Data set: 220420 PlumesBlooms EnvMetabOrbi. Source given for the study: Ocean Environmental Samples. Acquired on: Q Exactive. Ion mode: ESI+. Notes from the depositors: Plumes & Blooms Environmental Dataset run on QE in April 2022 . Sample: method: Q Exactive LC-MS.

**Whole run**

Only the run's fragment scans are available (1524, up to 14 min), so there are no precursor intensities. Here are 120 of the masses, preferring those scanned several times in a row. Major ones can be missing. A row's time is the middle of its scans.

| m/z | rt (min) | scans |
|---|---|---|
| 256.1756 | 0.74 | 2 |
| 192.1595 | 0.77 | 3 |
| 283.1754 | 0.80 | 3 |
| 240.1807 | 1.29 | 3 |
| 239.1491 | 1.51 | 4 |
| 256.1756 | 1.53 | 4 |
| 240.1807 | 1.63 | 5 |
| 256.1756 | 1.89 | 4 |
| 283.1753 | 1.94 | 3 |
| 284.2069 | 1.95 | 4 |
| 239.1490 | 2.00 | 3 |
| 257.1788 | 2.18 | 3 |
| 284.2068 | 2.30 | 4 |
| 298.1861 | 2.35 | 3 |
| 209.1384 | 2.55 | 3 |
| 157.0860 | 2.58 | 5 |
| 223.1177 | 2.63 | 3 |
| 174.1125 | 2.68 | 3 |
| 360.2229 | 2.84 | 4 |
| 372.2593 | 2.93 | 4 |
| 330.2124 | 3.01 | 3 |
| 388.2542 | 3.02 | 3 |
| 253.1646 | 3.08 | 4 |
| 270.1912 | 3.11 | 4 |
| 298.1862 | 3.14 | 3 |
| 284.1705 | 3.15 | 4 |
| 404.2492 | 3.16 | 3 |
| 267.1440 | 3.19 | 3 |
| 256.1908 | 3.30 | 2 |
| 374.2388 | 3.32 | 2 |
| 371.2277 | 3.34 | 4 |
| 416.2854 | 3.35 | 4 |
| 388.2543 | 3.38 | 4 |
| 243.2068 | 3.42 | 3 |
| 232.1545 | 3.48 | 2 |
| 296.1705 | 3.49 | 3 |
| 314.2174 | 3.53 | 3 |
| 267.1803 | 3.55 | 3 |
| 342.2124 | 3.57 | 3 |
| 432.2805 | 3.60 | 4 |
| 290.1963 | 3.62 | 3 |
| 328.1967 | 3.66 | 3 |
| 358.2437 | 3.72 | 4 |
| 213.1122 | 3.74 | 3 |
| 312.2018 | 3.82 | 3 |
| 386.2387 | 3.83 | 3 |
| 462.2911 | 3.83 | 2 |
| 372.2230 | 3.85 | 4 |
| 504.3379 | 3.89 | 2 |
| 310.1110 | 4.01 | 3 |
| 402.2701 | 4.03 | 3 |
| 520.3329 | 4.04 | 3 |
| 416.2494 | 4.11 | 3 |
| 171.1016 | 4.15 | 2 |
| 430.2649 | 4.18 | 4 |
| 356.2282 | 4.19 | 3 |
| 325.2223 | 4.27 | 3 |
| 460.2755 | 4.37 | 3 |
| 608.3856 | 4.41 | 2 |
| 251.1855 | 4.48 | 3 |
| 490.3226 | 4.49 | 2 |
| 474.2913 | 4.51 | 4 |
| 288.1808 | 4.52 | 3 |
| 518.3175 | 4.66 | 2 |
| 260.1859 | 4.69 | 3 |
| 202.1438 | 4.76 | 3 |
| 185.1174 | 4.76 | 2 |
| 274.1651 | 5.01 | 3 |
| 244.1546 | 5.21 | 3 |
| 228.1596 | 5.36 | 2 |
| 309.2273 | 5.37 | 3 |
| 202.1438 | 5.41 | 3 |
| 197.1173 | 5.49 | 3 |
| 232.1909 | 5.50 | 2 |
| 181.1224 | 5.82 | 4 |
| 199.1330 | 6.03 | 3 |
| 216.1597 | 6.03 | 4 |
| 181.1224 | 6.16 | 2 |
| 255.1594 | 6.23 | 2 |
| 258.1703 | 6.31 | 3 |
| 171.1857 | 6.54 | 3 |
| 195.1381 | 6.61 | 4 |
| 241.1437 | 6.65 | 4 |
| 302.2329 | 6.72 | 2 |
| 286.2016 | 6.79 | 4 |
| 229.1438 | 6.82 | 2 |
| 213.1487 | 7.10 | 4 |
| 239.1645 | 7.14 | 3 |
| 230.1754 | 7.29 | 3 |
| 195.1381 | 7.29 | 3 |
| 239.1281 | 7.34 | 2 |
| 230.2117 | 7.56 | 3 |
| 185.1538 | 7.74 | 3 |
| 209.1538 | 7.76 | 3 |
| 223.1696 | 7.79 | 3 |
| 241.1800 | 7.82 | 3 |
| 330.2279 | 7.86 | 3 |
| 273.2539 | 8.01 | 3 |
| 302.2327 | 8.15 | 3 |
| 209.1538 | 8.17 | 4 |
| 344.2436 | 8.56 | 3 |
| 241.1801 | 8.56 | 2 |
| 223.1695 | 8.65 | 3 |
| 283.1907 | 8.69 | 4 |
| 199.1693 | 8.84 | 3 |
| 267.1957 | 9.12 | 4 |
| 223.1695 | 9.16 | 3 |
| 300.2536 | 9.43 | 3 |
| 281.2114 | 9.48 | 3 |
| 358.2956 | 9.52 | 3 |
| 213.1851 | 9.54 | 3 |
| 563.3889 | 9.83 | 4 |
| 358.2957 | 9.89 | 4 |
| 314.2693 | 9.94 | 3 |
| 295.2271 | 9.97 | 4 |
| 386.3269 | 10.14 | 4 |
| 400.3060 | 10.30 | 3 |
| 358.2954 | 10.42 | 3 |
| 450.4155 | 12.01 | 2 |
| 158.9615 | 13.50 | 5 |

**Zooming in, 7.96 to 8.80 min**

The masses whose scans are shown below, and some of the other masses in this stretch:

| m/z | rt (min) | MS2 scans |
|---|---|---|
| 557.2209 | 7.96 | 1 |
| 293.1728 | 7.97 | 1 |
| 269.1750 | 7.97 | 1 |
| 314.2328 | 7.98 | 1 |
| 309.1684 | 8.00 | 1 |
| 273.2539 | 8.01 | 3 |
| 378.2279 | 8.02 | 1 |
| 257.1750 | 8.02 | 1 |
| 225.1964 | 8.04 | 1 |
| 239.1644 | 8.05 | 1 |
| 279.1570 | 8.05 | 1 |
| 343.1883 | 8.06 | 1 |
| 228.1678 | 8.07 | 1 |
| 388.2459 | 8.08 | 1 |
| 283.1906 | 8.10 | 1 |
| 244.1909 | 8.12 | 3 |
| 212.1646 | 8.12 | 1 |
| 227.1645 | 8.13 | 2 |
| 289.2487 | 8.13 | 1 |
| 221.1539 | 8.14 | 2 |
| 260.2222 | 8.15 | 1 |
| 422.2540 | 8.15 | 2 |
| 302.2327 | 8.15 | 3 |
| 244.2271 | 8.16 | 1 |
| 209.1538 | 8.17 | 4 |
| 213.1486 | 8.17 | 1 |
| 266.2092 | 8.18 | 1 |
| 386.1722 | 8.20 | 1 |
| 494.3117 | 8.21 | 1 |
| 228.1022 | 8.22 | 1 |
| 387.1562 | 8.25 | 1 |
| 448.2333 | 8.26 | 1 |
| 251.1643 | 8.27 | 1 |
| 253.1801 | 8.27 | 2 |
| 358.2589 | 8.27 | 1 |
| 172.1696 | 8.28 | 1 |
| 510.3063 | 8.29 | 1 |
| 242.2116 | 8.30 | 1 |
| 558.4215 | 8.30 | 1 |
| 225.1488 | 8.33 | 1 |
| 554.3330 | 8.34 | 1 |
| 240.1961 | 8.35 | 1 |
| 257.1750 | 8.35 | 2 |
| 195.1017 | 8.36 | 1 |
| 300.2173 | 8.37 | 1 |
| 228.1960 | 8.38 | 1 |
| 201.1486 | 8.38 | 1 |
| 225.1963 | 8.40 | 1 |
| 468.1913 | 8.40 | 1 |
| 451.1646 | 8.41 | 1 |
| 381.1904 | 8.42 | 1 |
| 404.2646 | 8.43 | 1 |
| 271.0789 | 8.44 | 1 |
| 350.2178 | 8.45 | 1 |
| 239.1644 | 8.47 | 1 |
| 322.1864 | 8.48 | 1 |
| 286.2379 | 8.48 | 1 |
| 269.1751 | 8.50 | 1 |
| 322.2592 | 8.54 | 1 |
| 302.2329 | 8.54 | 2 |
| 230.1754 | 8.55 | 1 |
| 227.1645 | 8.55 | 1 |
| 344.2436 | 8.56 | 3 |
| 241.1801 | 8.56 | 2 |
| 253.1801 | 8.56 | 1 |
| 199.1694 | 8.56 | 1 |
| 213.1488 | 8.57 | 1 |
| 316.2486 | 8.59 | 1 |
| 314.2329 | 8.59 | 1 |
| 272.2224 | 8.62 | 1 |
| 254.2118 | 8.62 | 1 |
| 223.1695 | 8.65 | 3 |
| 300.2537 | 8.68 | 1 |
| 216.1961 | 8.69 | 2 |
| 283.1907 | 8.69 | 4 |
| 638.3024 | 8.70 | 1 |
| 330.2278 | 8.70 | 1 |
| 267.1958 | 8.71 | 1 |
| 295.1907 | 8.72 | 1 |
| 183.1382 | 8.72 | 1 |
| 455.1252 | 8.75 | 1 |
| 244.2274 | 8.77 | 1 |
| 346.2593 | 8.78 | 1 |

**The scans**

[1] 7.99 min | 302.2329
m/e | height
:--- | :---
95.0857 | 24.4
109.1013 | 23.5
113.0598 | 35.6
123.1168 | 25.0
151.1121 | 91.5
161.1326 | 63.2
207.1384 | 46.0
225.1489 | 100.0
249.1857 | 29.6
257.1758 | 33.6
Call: Composition C16H32NO4+; not identified further.
Peak assignments:
  m/z 257.1758 C14H25O4+ (loss of C2H7N)
  m/z 249.1857 C16H25O2+ (loss of 2 H2O + NH3)
  m/z 225.1489 C13H21O3+
  m/z 207.1384 C13H19O2+
  m/z 161.1326 C12H17+
  m/z 151.1121 C10H15O+
  m/z 123.1168 C9H15+
  m/z 113.0598 C6H9O2+
  m/z 109.1013 C8H13+
  m/z 95.0857 C7H11+

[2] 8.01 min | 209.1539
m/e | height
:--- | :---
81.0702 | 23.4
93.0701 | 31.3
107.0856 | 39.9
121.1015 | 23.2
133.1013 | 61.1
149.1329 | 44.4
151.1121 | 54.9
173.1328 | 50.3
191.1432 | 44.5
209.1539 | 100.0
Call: Composition C13H21O2+; not identified further. May be an in-source fragment.
Peak assignments:
  m/z 209.1539 C13H21O2+ (precursor)
  m/z 191.1432 C13H19O+ (loss of H2O)
  m/z 173.1328 C13H17+ (loss of 2 H2O)
  m/z 151.1121 C10H15O+ (loss of C3H6O)
  m/z 149.1329 C11H17+ (loss of C2H4O2)
  m/z 133.1013 C10H13+ (loss of C3H8O2)
  m/z 107.0856 C8H11+
  m/z 93.0701 C7H9+
  m/z 81.0702 C6H9+

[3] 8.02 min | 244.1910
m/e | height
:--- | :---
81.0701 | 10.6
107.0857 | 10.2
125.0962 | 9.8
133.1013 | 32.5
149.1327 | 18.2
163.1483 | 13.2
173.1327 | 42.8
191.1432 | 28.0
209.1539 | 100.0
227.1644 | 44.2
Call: Composition C13H26NO3+; not identified further.
Peak assignments:
  m/z 227.1644 C13H23O3+ (loss of NH3)
  m/z 209.1539 C13H21O2+ (loss of H2O + NH3)
  m/z 191.1432 C13H19O+ (loss of 2 H2O + NH3)
  m/z 173.1327 C13H17+
  m/z 163.1483 C12H19+
  m/z 149.1327 C11H17+
  m/z 133.1013 C10H13+
  m/z 125.0962 C8H13O+
  m/z 107.0857 C8H11+
  m/z 81.0701 C6H9+

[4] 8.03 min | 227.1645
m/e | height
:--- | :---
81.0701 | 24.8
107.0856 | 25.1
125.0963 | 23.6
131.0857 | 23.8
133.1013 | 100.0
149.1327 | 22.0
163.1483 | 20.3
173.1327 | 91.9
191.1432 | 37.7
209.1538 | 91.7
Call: Composition C13H23O3+; not identified further.
Peak assignments:
  m/z 209.1538 C13H21O2+ (loss of H2O)
  m/z 191.1432 C13H19O+ (loss of 2 H2O)
  m/z 173.1327 C13H17+ (loss of 3 H2O)
  m/z 163.1483 C12H19+ (loss of CH2O2 + H2O)
  m/z 149.1327 C11H17+ (loss of C2H6O3)
  m/z 133.1013 C10H13+
  m/z 131.0857 C10H11+
  m/z 125.0963 C8H13O+
  m/z 107.0856 C8H11+
  m/z 81.0701 C6H9+

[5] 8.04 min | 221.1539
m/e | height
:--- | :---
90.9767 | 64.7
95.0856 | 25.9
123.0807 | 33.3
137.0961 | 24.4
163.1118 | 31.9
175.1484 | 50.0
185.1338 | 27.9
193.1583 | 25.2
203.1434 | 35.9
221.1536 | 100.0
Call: Composition C14H21O2+; not identified further.
Peak assignments:
  m/z 221.1536 C14H21O2+ (precursor)
  m/z 203.1434 C14H19O+ (loss of H2O)
  m/z 193.1583 C13H21O+ (loss of CO)
  m/z 175.1484 C13H19+ (loss of CH2O2)
  m/z 163.1118 C11H15O+ (loss of C3H6O)
  m/z 137.0961 C9H13O+ (loss of C5H8O)
  m/z 95.0856 C7H11+

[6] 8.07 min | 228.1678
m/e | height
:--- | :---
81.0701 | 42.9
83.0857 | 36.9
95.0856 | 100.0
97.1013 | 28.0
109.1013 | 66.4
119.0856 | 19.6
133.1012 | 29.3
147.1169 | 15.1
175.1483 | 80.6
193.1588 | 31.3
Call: Likely formula C13H22O3 ([M+H]+, ion C13H23O3+). The selected precursor is its M+1 isotope peak.

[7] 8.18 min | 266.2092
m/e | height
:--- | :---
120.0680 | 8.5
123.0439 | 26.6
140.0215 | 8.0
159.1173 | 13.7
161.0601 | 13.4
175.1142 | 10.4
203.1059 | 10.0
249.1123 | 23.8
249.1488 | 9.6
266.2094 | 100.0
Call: Ion formula probably C14H29NNaO2+. Another ion of the same compound would help confirm this.

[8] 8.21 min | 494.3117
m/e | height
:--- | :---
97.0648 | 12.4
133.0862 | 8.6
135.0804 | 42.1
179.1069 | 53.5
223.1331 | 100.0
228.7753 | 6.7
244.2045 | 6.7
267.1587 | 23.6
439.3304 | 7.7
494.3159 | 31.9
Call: Likely formula C27H40O7 ([M+NH4]+, ion C27H44NO7+).
Peak assignments:
  m/z 494.3159 C27H44NO7+ (precursor)
  m/z 267.1587 C15H23O4+
  m/z 223.1331 C13H19O3+
  m/z 179.1069 C11H15O2+
  m/z 135.0804 C9H11O+
  m/z 97.0648 C6H9O+

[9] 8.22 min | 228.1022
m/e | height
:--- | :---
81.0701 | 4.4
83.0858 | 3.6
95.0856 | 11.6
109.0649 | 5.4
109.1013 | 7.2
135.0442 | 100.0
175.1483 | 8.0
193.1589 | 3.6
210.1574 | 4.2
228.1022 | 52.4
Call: Composition C14H14NO2+; not identified further.
Peak assignments:
  m/z 228.1022 C14H14NO2+ (precursor)
  m/z 135.0442 C8H7O2+ (loss of C6H7N)
  m/z 109.0649 C7H9O+
  m/z 81.0701 C6H9+

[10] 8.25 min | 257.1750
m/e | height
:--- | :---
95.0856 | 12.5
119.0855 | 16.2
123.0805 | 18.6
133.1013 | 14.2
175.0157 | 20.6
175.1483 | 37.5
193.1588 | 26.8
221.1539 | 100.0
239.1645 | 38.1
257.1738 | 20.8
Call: Likely formula C14H24O4 ([M+H]+, ion C14H25O4+). Class: Fatty Acyls.
Peak assignments:
  m/z 257.1738 C14H25O4+ (precursor)
  m/z 239.1645 C14H23O3+ (loss of H2O)
  m/z 221.1539 C14H21O2+ (loss of 2 H2O)
  m/z 193.1588 C13H21O+ (loss of CH2O2 + H2O)
  m/z 175.1483 C13H19+
  m/z 133.1013 C10H13+
  m/z 119.0855 C9H11+
  m/z 95.0856 C7H11+

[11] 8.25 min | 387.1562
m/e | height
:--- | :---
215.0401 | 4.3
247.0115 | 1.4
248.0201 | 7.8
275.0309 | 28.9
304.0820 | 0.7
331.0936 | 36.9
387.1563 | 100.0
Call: Ion formula probably C21H27N2OS2+.
Peak assignments:
  m/z 387.1563 C21H27N2OS2+ (precursor)
  m/z 331.0936 C17H19N2OS2+ (loss of C4H8)
  m/z 275.0309 C13H11N2OS2+
  m/z 248.0201 C12H10NOS2+
  m/z 215.0401 C12H9NOS+•

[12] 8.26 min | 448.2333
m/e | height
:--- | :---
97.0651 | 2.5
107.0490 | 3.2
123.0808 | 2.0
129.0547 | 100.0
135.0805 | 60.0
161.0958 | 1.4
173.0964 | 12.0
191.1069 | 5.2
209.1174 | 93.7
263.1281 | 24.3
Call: Composition C24H34NO7+; not identified further.
Peak assignments:
  m/z 263.1281 C15H19O4+
  m/z 209.1174 C12H17O3+
  m/z 191.1069 C12H15O2+
  m/z 173.0964 C12H13O+
  m/z 135.0805 C9H11O+
  m/z 129.0547 C6H9O3+

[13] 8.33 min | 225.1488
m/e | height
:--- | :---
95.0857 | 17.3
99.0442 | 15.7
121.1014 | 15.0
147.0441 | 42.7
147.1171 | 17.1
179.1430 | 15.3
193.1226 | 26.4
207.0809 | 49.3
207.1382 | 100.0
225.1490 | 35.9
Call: Composition C13H21O3+; not identified further.
Peak assignments:
  m/z 225.1490 C13H21O3+ (precursor)
  m/z 207.1382 C13H19O2+ (loss of H2O)
  m/z 193.1226 C12H17O2+ (loss of CH4O)
  m/z 179.1430 C12H19O+ (loss of CH2O2)
  m/z 147.1171 C11H15+ (loss of C2H6O3)
  m/z 99.0442 C5H7O2+
  m/z 95.0857 C7H11+

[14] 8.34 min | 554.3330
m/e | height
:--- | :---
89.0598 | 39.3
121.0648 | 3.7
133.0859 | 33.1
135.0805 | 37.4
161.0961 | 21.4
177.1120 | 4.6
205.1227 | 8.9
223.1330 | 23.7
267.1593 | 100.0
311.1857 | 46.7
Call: Likely formula C29H44O9 ([M+NH4]+, ion C29H48NO9+). Class: Benzene and substituted derivatives.
Candidates for C29H44O9 [M+NH4]+, with the chance of each:
  CC(C)(c1ccc(OCCOCCOCCO)cc1)c1ccc(OCCOCCOCCOCCO)cc1 (in silico): 0.16
  CC(C)(c1ccc(OCCOCCOCCO)cc1)c1ccc(OCCOCCOCCO)c(CCO)c1: 0.06
  none of these: 0.78
Peak assignments:
  m/z 311.1857 C17H27O5+
  m/z 267.1593 C15H23O4+
  m/z 223.1330 C13H19O3+
  m/z 205.1227 C13H17O2+
  m/z 177.1120 C8H17O4+
  m/z 161.0961 C11H13O+
  m/z 135.0805 C9H11O+
  m/z 133.0859 C6H13O3+
  m/z 89.0598 C4H9O2+

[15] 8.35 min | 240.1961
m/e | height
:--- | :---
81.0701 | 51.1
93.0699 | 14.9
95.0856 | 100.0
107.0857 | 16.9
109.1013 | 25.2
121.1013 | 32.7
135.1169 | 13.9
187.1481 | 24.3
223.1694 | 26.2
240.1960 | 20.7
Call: Composition C14H26NO2+; not identified further.
Peak assignments:
  m/z 240.1960 C14H26NO2+ (precursor)
  m/z 223.1694 C14H23O2+ (loss of NH3)
  m/z 187.1481 C14H19+ (loss of 2 H2O + NH3)
  m/z 135.1169 C10H15+
  m/z 109.1013 C8H13+
  m/z 107.0857 C8H11+
  m/z 95.0856 C7H11+
  m/z 93.0699 C7H9+
  m/z 81.0701 C6H9+

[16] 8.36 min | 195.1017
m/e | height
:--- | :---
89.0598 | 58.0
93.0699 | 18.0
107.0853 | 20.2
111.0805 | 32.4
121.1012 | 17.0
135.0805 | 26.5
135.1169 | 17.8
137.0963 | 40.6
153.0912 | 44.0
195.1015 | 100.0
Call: Composition C11H15O3+; not identified further.
Peak assignments:
  m/z 195.1015 C11H15O3+ (precursor)
  m/z 153.0912 C9H13O2+ (loss of C2H2O)
  m/z 137.0963 C9H13O+ (loss of C2H2O2)
  m/z 135.0805 C9H11O+ (loss of C2H4O2)
  m/z 111.0805 C7H11O+ (loss of C4H4O2)
  m/z 107.0853 C8H11+ (loss of C3H4O3)
  m/z 93.0699 C7H9+

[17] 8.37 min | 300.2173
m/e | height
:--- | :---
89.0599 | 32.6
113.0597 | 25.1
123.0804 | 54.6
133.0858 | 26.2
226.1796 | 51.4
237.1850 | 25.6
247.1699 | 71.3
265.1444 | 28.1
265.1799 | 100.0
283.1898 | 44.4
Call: Composition C16H30NO4+; not identified further.
Peak assignments:
  m/z 283.1898 C16H27O4+ (loss of NH3)
  m/z 265.1799 C16H25O3+ (loss of H2O + NH3)
  m/z 247.1699 C16H23O2+ (loss of 2 H2O + NH3)
  m/z 237.1850 C15H25O2+ (loss of CH5NO2)
  m/z 226.1796 C13H24NO2+ (loss of C3H6O2)
  m/z 113.0597 C6H9O2+

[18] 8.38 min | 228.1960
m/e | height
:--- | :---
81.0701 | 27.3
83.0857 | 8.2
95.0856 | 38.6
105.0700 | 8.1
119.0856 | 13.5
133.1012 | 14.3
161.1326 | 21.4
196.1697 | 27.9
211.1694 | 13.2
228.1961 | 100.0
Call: Likely formula C13H25NO2 ([M+H]+, ion C13H26NO2+).
Peak assignments:
  m/z 228.1961 C13H26NO2+ (precursor)
  m/z 211.1694 C13H23O2+ (loss of NH3)
  m/z 196.1697 C12H22NO+ (loss of CH4O)
  m/z 161.1326 C12H17+
  m/z 133.1012 C10H13+
  m/z 119.0856 C9H11+
  m/z 105.0700 C8H9+
  m/z 95.0856 C7H11+
  m/z 83.0857 C6H11+
  m/z 81.0701 C6H9+

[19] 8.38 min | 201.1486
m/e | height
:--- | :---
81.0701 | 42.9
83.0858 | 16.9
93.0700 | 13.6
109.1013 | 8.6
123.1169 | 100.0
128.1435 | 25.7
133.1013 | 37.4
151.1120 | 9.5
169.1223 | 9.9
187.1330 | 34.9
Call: Composition C11H21O3+; not identified further. Class: Fatty Acyls.
Peak assignments:
  m/z 187.1330 C10H19O3+ (loss of CH2)
  m/z 169.1223 C10H17O2+ (loss of CH4O)
  m/z 151.1120 C10H15O+
  m/z 133.1013 C10H13+
  m/z 123.1169 C9H15+ (loss of C2H6O3)
  m/z 109.1013 C8H13+ (loss of C3H8O3)
  m/z 93.0700 C7H9+
  m/z 83.0858 C6H11+
  m/z 81.0701 C6H9+

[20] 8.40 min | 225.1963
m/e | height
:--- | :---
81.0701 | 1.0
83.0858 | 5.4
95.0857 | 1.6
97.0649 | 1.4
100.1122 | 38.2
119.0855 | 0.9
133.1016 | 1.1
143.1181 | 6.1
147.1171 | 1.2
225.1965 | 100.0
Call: Best structure, with high confidence: Dicyclohexylurea, O=C(NC1CCCCC1)NC1CCCCC1 (C13H24N2O, [M+H]+).
Candidates for C13H24N2O [M+H]+, with the chance of each:
  Dicyclohexylurea, O=C(NC1CCCCC1)NC1CCCCC1: 0.95
  none of these: 0.05
Peak assignments:
  m/z 225.1965 C13H25N2O+ (precursor)
  m/z 143.1181 C7H15N2O+ from *NC(=O)NC1CCCCC1
  m/z 100.1122 C6H14N+ from *NC1CCCCC1
  m/z 95.0857 C7H11+
  m/z 83.0858 C6H11+ from *C1CCCCC1

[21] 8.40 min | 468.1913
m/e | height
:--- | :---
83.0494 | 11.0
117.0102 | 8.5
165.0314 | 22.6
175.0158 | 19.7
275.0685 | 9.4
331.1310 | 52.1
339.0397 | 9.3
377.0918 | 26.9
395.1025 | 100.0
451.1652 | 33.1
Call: Ion C24H32NNaO5P+; neutral C24H32NO5P, RDBE 10; structure open.
Peak assignments:
  m/z 451.1652 C24H29NaO5P+ (loss of NH3)
  m/z 395.1025 C20H21NaO5P+ (loss of C4H11N)
  m/z 339.0397 C16H13NaO5P+
  m/z 83.0494 C5H7O+

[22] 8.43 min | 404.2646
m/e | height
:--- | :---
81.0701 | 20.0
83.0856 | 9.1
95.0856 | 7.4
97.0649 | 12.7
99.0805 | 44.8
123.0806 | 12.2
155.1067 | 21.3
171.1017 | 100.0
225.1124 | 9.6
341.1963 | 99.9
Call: Likely formula C20H34O7 ([M+NH4]+, ion C20H38NO7+).
Peak assignments:
  m/z 341.1963 C18H29O6+
  m/z 171.1017 C9H15O3+
  m/z 155.1067 C9H15O2+
  m/z 99.0805 C6H11O+
  m/z 97.0649 C6H9O+
  m/z 95.0856 C7H11+
  m/z 83.0856 C6H11+
  m/z 81.0701 C6H9+

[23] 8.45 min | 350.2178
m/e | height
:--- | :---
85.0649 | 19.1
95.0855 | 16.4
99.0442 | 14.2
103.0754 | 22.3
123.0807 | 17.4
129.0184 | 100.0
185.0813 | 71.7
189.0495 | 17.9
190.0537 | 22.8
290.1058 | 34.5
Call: Ion formula probably C16H32NO7+. Another ion of the same compound would help confirm this.
Peak assignments:
  m/z 185.0813 C9H13O4+
  m/z 129.0184 C5H5O4+
  m/z 103.0754 C5H11O2+
  m/z 99.0442 C5H7O2+
  m/z 95.0855 C7H11+
  m/z 85.0649 C5H9O+

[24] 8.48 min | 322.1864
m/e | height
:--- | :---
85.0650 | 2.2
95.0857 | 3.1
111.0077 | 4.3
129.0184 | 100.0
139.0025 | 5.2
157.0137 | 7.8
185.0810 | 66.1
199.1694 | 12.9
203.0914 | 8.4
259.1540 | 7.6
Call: [M+NH4]+ of C14H24O7; a weak lead is 1,3-Dibutyl citrate, CCCCOC(=O)CC(O)(CC(=O)OCCCC)C(=O)O or something close to it.
Candidates for C14H24O7 [M+NH4]+, with the chance of each:
  1,3-Dibutyl citrate, CCCCOC(=O)CC(O)(CC(=O)OCCCC)C(=O)O: 0.28
  5-butoxy-3-butoxycarbonyl-3-hydroxy-5-oxopentanoic acid, CCCCOC(=O)CC(O)(CC(=O)O)C(=O)OCCCC: 0.09
  none of these: 0.63
Peak assignments:
  m/z 259.1540 C13H23O5+ (loss of CH5NO2)
  m/z 203.0914 C9H15O5+
  m/z 199.1694 C12H23O2+
  m/z 157.0137 C6H5O5+
  m/z 129.0184 C5H5O4+
  m/z 111.0077 C5H3O3+

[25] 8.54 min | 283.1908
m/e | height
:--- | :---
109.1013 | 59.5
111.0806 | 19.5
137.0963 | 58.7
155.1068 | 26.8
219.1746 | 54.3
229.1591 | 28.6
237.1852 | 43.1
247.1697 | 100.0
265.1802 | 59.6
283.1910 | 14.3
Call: Composition C16H27O4+; not identified further.
Peak assignments:
  m/z 283.1910 C16H27O4+ (precursor)
  m/z 265.1802 C16H25O3+ (loss of H2O)
  m/z 247.1697 C16H23O2+ (loss of 2 H2O)
  m/z 237.1852 C15H25O2+ (loss of CH2O2)
  m/z 229.1591 C16H21O+ (loss of 3 H2O)
  m/z 219.1746 C15H23O+ (loss of CH2O2 + H2O)
  m/z 155.1068 C9H15O2+
  m/z 137.0963 C9H13O+
  m/z 111.0806 C7H11O+
  m/z 109.1013 C8H13+

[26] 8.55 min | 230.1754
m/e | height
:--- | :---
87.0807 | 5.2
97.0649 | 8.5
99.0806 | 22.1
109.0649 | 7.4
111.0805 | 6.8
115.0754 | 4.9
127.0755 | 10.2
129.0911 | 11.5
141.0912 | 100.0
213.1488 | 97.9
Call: Likely formula C12H20O3 ([M+NH4]+, ion C12H24NO3+).
Peak assignments:
  m/z 213.1488 C12H21O3+ (loss of NH3)
  m/z 141.0912 C8H13O2+ (loss of C4H11NO)
  m/z 129.0911 C7H13O2+
  m/z 127.0755 C7H11O2+
  m/z 115.0754 C6H11O2+
  m/z 111.0805 C7H11O+
  m/z 109.0649 C7H9O+
  m/z 99.0806 C6H11O+
  m/z 97.0649 C6H9O+
  m/z 87.0807 C5H11O+

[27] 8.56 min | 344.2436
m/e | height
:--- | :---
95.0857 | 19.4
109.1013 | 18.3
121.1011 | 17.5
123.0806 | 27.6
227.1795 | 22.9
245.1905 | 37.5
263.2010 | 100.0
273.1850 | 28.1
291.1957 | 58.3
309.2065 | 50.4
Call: Likely formula C18H30O5 ([M+NH4]+, ion C18H34NO5+).
Peak assignments:
  m/z 309.2065 C18H29O4+ (loss of H2O + NH3)
  m/z 291.1957 C18H27O3+ (loss of 2 H2O + NH3)
  m/z 273.1850 C18H25O2+
  m/z 263.2010 C17H27O2+
  m/z 245.1905 C17H25O+
  m/z 227.1795 C17H23+
  m/z 109.1013 C8H13+
  m/z 95.0857 C7H11+

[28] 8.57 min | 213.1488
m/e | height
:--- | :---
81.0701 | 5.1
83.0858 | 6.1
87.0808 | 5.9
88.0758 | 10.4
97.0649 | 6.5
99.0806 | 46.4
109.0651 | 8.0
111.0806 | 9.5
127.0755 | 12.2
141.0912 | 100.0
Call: Elutes with scan 26, and the two masses fit one molecule, C12H20O3, as [M+NH4]+ there and [M+H]+ here. The ion is then C12H21O3+.
Peak assignments:
  m/z 141.0912 C8H13O2+ (loss of C4H8O)
  m/z 127.0755 C7H11O2+ (loss of C5H10O)
  m/z 111.0806 C7H11O+
  m/z 109.0651 C7H9O+
  m/z 99.0806 C6H11O+
  m/z 97.0649 C6H9O+
  m/z 87.0808 C5H11O+
  m/z 83.0858 C6H11+
  m/z 81.0701 C6H9+

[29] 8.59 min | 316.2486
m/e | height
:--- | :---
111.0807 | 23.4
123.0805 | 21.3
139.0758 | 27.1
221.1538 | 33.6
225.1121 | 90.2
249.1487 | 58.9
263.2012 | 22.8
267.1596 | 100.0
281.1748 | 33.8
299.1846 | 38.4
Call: Likely formula C17H30O4 ([M+NH4]+, ion C17H34NO4+).
Peak assignments:
  m/z 263.2012 C17H27O2+ (loss of 2 H2O + NH3)
  m/z 221.1538 C14H21O2+
  m/z 139.0758 C8H11O2+
  m/z 111.0807 C7H11O+

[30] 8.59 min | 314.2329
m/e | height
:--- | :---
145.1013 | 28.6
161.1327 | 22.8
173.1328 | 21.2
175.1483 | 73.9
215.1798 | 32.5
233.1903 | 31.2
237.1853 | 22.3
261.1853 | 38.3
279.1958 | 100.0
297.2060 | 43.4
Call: Likely formula C17H28O4 ([M+NH4]+, ion C17H32NO4+).
Peak assignments:
  m/z 297.2060 C17H29O4+ (loss of NH3)
  m/z 279.1958 C17H27O3+ (loss of H2O + NH3)
  m/z 261.1853 C17H25O2+ (loss of 2 H2O + NH3)
  m/z 237.1853 C15H25O2+ (loss of C2H7NO2)
  m/z 233.1903 C16H25O+
  m/z 215.1798 C16H23+
  m/z 161.1327 C12H17+
  m/z 145.1013 C11H13+

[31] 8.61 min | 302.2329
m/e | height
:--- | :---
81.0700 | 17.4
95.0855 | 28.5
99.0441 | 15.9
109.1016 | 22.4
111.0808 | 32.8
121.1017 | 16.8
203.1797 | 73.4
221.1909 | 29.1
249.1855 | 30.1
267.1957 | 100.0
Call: Composition C16H32NO4+; not identified further.
Peak assignments:
  m/z 267.1957 C16H27O3+ (loss of H2O + NH3)
  m/z 249.1855 C16H25O2+ (loss of 2 H2O + NH3)
  m/z 221.1909 C15H25O+
  m/z 203.1797 C15H23+
  m/z 111.0808 C7H11O+
  m/z 109.1016 C8H13+
  m/z 99.0441 C5H7O2+
  m/z 95.0855 C7H11+
  m/z 81.0700 C6H9+

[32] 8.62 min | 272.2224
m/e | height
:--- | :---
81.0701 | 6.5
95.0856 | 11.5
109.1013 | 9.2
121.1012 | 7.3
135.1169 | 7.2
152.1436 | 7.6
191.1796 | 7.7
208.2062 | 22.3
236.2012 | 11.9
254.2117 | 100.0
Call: Likely formula C15H29NO3 ([M+H]+, ion C15H30NO3+).
Candidates for C15H29NO3 [M+H]+, with the chance of each:
  15-amino-15-oxopentadecanoic acid, NC(=O)CCCCCCCCCCCCCC(=O)O (in silico): 0.16
  none of these: 0.84
Peak assignments:
  m/z 254.2117 C15H28NO2+ (loss of H2O)
  m/z 236.2012 C15H26NO+ (loss of 2 H2O)
  m/z 208.2062 C14H26N+ (loss of CH2O2 + H2O)
  m/z 191.1796 C14H23+
  m/z 152.1436 C10H18N+
  m/z 135.1169 C10H15+
  m/z 109.1013 C8H13+
  m/z 95.0856 C7H11+
  m/z 81.0701 C6H9+

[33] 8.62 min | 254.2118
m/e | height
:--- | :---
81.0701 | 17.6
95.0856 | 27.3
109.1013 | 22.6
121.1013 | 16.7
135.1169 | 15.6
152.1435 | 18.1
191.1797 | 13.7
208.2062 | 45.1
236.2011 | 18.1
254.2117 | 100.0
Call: Composition C15H28NO2+; not identified further.
Peak assignments:
  m/z 254.2117 C15H28NO2+ (precursor)
  m/z 236.2011 C15H26NO+ (loss of H2O)
  m/z 208.2062 C14H26N+ (loss of CH2O2)
  m/z 191.1797 C14H23+ (loss of CH5NO2)
  m/z 152.1435 C10H18N+
  m/z 135.1169 C10H15+
  m/z 109.1013 C8H13+
  m/z 95.0856 C7H11+
  m/z 81.0701 C6H9+

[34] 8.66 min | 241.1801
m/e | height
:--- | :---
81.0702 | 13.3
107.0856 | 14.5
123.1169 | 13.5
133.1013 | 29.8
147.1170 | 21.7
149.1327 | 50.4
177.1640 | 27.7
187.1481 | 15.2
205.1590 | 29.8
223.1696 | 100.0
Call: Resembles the [M+H]+ spectrum of FA 18:2;O (m/z 297.2424); the precursor differs by -C4H8. (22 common, 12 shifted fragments) That gives C14H24O3 ([M+H]+). Likely change: C4H8 fewer (shorter chain). The scaffold is a hypothesis.
Peak assignments:
  m/z 223.1696 C14H23O2+ (loss of H2O)
  m/z 205.1590 C14H21O+ (loss of 2 H2O)
  m/z 187.1481 C14H19+ (loss of 3 H2O)
  m/z 177.1640 C13H21+ (loss of CH2O2 + H2O)
  m/z 149.1327 C11H17+ (loss of C3H8O3)
  m/z 147.1170 C11H15+
  m/z 123.1169 C9H15+
  m/z 107.0856 C8H11+
  m/z 81.0702 C6H9+

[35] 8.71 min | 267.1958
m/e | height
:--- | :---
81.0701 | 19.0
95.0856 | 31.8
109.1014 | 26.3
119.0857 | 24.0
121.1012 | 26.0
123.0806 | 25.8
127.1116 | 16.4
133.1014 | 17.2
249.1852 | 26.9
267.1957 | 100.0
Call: Composition C16H27O3+; not identified further.
Peak assignments:
  m/z 267.1957 C16H27O3+ (precursor)
  m/z 249.1852 C16H25O2+ (loss of H2O)
  m/z 133.1014 C10H13+
  m/z 127.1116 C8H15O+
  m/z 119.0857 C9H11+
  m/z 109.1014 C8H13+
  m/z 95.0856 C7H11+
  m/z 81.0701 C6H9+

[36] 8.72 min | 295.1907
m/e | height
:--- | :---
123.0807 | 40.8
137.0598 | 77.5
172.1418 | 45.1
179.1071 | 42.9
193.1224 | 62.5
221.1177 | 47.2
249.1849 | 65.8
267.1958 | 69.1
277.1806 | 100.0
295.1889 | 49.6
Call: Composition C17H27O4+; not identified further.
Peak assignments:
  m/z 295.1889 C17H27O4+ (precursor)
  m/z 277.1806 C17H25O3+ (loss of H2O)
  m/z 267.1958 C16H27O3+ (loss of CO)
  m/z 249.1849 C16H25O2+ (loss of CH2O2)
  m/z 221.1177 C13H17O3+ (loss of C4H10O)
  m/z 193.1224 C12H17O2+
  m/z 179.1071 C11H15O2+
  m/z 137.0598 C8H9O2+

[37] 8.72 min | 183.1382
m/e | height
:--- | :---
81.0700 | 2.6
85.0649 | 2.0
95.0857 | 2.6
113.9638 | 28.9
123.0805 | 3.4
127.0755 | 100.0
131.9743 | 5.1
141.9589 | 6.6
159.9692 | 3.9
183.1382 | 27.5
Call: Likely formula C11H18O2 ([M+H]+, ion C11H19O2+).
Peak assignments:
  m/z 183.1382 C11H19O2+ (precursor)
  m/z 127.0755 C7H11O2+ (loss of C4H8)

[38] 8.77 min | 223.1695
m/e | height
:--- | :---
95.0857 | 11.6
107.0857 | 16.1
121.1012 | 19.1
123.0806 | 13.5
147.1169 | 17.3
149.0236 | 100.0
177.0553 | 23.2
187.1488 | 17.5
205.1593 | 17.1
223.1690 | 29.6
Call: Composition C14H23O2+; not identified further.
Peak assignments:
  m/z 223.1690 C14H23O2+ (precursor)
  m/z 205.1593 C14H21O+ (loss of H2O)
  m/z 187.1488 C14H19+ (loss of 2 H2O)
  m/z 147.1169 C11H15+ (loss of C3H8O2)
  m/z 107.0857 C8H11+
  m/z 95.0857 C7H11+

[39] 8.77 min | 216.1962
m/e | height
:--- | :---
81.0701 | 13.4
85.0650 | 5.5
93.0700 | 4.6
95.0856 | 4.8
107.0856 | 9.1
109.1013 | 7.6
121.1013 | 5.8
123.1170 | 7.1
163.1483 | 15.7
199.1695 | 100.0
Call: Composition C12H26NO2+; not identified further.
Peak assignments:
  m/z 199.1695 C12H23O2+ (loss of NH3)
  m/z 163.1483 C12H19+ (loss of 2 H2O + NH3)
  m/z 123.1170 C9H15+
  m/z 109.1013 C8H13+
  m/z 107.0856 C8H11+
  m/z 95.0856 C7H11+
  m/z 93.0700 C7H9+
  m/z 85.0650 C5H9O+
  m/z 81.0701 C6H9+

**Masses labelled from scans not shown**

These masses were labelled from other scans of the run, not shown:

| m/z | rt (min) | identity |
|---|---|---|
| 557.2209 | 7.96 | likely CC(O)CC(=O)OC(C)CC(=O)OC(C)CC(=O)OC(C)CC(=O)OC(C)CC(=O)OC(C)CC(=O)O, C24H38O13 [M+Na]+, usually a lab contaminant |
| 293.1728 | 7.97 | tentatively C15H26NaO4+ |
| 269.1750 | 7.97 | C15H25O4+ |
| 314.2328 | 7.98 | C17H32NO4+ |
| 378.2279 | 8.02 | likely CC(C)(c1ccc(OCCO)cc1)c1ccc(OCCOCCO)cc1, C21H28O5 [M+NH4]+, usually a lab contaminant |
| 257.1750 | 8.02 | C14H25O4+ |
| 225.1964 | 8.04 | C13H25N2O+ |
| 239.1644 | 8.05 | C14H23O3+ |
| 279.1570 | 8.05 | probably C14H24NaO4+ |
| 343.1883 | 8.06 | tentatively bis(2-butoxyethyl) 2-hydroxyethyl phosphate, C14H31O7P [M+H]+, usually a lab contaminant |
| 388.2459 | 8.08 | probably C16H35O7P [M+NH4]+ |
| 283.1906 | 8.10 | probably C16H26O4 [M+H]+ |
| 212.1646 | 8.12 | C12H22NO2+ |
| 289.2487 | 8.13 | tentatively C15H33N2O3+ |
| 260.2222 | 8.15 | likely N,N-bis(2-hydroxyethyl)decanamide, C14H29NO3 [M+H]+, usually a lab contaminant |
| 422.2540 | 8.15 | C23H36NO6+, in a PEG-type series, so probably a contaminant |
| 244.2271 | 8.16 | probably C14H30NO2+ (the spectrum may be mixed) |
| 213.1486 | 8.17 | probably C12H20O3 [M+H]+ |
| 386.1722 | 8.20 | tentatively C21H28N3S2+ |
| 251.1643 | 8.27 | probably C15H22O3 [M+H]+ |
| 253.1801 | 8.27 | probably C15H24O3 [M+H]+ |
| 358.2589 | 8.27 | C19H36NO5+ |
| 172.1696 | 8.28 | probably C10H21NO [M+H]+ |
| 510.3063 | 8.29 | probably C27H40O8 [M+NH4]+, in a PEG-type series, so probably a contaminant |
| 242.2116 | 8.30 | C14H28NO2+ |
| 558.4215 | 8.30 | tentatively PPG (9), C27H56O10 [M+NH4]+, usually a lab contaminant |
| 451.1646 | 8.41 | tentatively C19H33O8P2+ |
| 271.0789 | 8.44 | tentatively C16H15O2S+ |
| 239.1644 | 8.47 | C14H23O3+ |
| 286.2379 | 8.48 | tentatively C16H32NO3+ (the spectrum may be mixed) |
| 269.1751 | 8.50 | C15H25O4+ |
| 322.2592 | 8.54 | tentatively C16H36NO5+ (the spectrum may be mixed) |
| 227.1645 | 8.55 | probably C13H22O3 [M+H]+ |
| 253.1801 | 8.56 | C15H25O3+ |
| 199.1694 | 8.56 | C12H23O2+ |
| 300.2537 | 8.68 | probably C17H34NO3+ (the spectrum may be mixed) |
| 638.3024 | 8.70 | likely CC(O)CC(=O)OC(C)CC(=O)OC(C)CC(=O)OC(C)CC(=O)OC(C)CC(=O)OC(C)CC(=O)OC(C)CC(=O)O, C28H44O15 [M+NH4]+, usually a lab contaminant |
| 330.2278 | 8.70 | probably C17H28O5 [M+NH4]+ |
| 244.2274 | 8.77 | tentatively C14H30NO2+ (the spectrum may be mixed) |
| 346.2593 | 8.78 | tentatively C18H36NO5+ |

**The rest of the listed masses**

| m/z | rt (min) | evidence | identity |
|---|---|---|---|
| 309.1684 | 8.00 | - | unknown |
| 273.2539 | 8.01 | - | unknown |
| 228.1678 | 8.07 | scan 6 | perhaps an isotope peak of C13H23O3+ |
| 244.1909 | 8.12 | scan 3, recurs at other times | C13H26NO3+ (perhaps background, or a peak's tail) |
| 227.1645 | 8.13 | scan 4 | C13H23O3+ |
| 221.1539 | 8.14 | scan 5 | C14H21O2+ |
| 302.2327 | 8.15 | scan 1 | C16H32NO4+ |
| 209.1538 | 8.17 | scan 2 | C13H21O2+ |
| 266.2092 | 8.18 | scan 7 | tentatively C14H29NNaO2+ |
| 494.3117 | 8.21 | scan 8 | probably C27H40O7 [M+NH4]+ |
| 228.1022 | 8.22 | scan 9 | C14H14NO2+ |
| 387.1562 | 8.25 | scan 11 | tentatively C21H27N2OS2+ |
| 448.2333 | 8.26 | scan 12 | C24H34NO7+ |
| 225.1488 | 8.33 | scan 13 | C13H21O3+ |
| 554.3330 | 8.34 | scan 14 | probably C29H44O9 [M+NH4]+, in a PEG-type series, so probably a contaminant |
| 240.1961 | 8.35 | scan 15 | C14H26NO2+ |
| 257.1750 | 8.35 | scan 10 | probably C14H24O4 [M+H]+ |
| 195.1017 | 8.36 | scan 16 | C11H15O3+ |
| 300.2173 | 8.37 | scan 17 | C16H30NO4+ |
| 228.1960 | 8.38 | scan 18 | probably C13H25NO2 [M+H]+ |
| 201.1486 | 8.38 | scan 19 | C11H21O3+ |
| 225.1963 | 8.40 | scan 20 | Dicyclohexylurea, C13H24N2O [M+H]+, usually a lab contaminant |
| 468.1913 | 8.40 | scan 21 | C24H32NNaO5P+ |
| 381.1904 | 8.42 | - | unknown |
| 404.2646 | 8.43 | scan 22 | probably C20H34O7 [M+NH4]+ |
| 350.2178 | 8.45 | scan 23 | tentatively C16H32NO7+ |
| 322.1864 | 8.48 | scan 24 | tentatively 1,3-Dibutyl citrate or an isomer, C14H24O7 [M+NH4]+, usually a lab contaminant |
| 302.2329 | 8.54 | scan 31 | C16H32NO4+ |
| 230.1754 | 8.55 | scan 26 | probably C12H20O3 [M+NH4]+ |
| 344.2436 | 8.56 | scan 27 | probably C18H30O5 [M+NH4]+ |
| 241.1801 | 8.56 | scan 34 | probably C14H24O3 [M+H]+ |
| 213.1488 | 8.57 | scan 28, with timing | probably [M+H]+ of the molecule that gives 230.1754 (C12H20O3) |
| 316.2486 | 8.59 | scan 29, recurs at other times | probably C17H30O4 [M+NH4]+ (perhaps background, or a peak's tail) |
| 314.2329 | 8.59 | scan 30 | probably C17H28O4 [M+NH4]+ |
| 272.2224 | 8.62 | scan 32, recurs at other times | probably C15H29NO3 [M+H]+ (perhaps background, or a peak's tail) |
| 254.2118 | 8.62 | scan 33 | C15H28NO2+ |
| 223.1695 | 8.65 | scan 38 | C14H23O2+ |
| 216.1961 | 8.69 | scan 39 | C12H26NO2+ |
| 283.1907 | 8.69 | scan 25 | C16H27O4+ |
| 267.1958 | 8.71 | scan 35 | C16H27O3+ |
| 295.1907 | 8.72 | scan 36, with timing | probably [M+H-H2O]+ of the molecule that gives 330.2278 (C17H28O5) |
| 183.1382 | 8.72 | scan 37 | probably C11H18O2 [M+H]+ |
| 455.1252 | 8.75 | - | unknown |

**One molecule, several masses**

- At 8.55 min, 2 masses probably come from one molecule, C12H20O3: 230.1754 [M+NH4]+ and 213.1488 [M+H]+.
- At 8.70 min, 2 masses probably come from one molecule, C17H28O5: 330.2278 [M+NH4]+ and 295.1907 [M+H-H2O]+.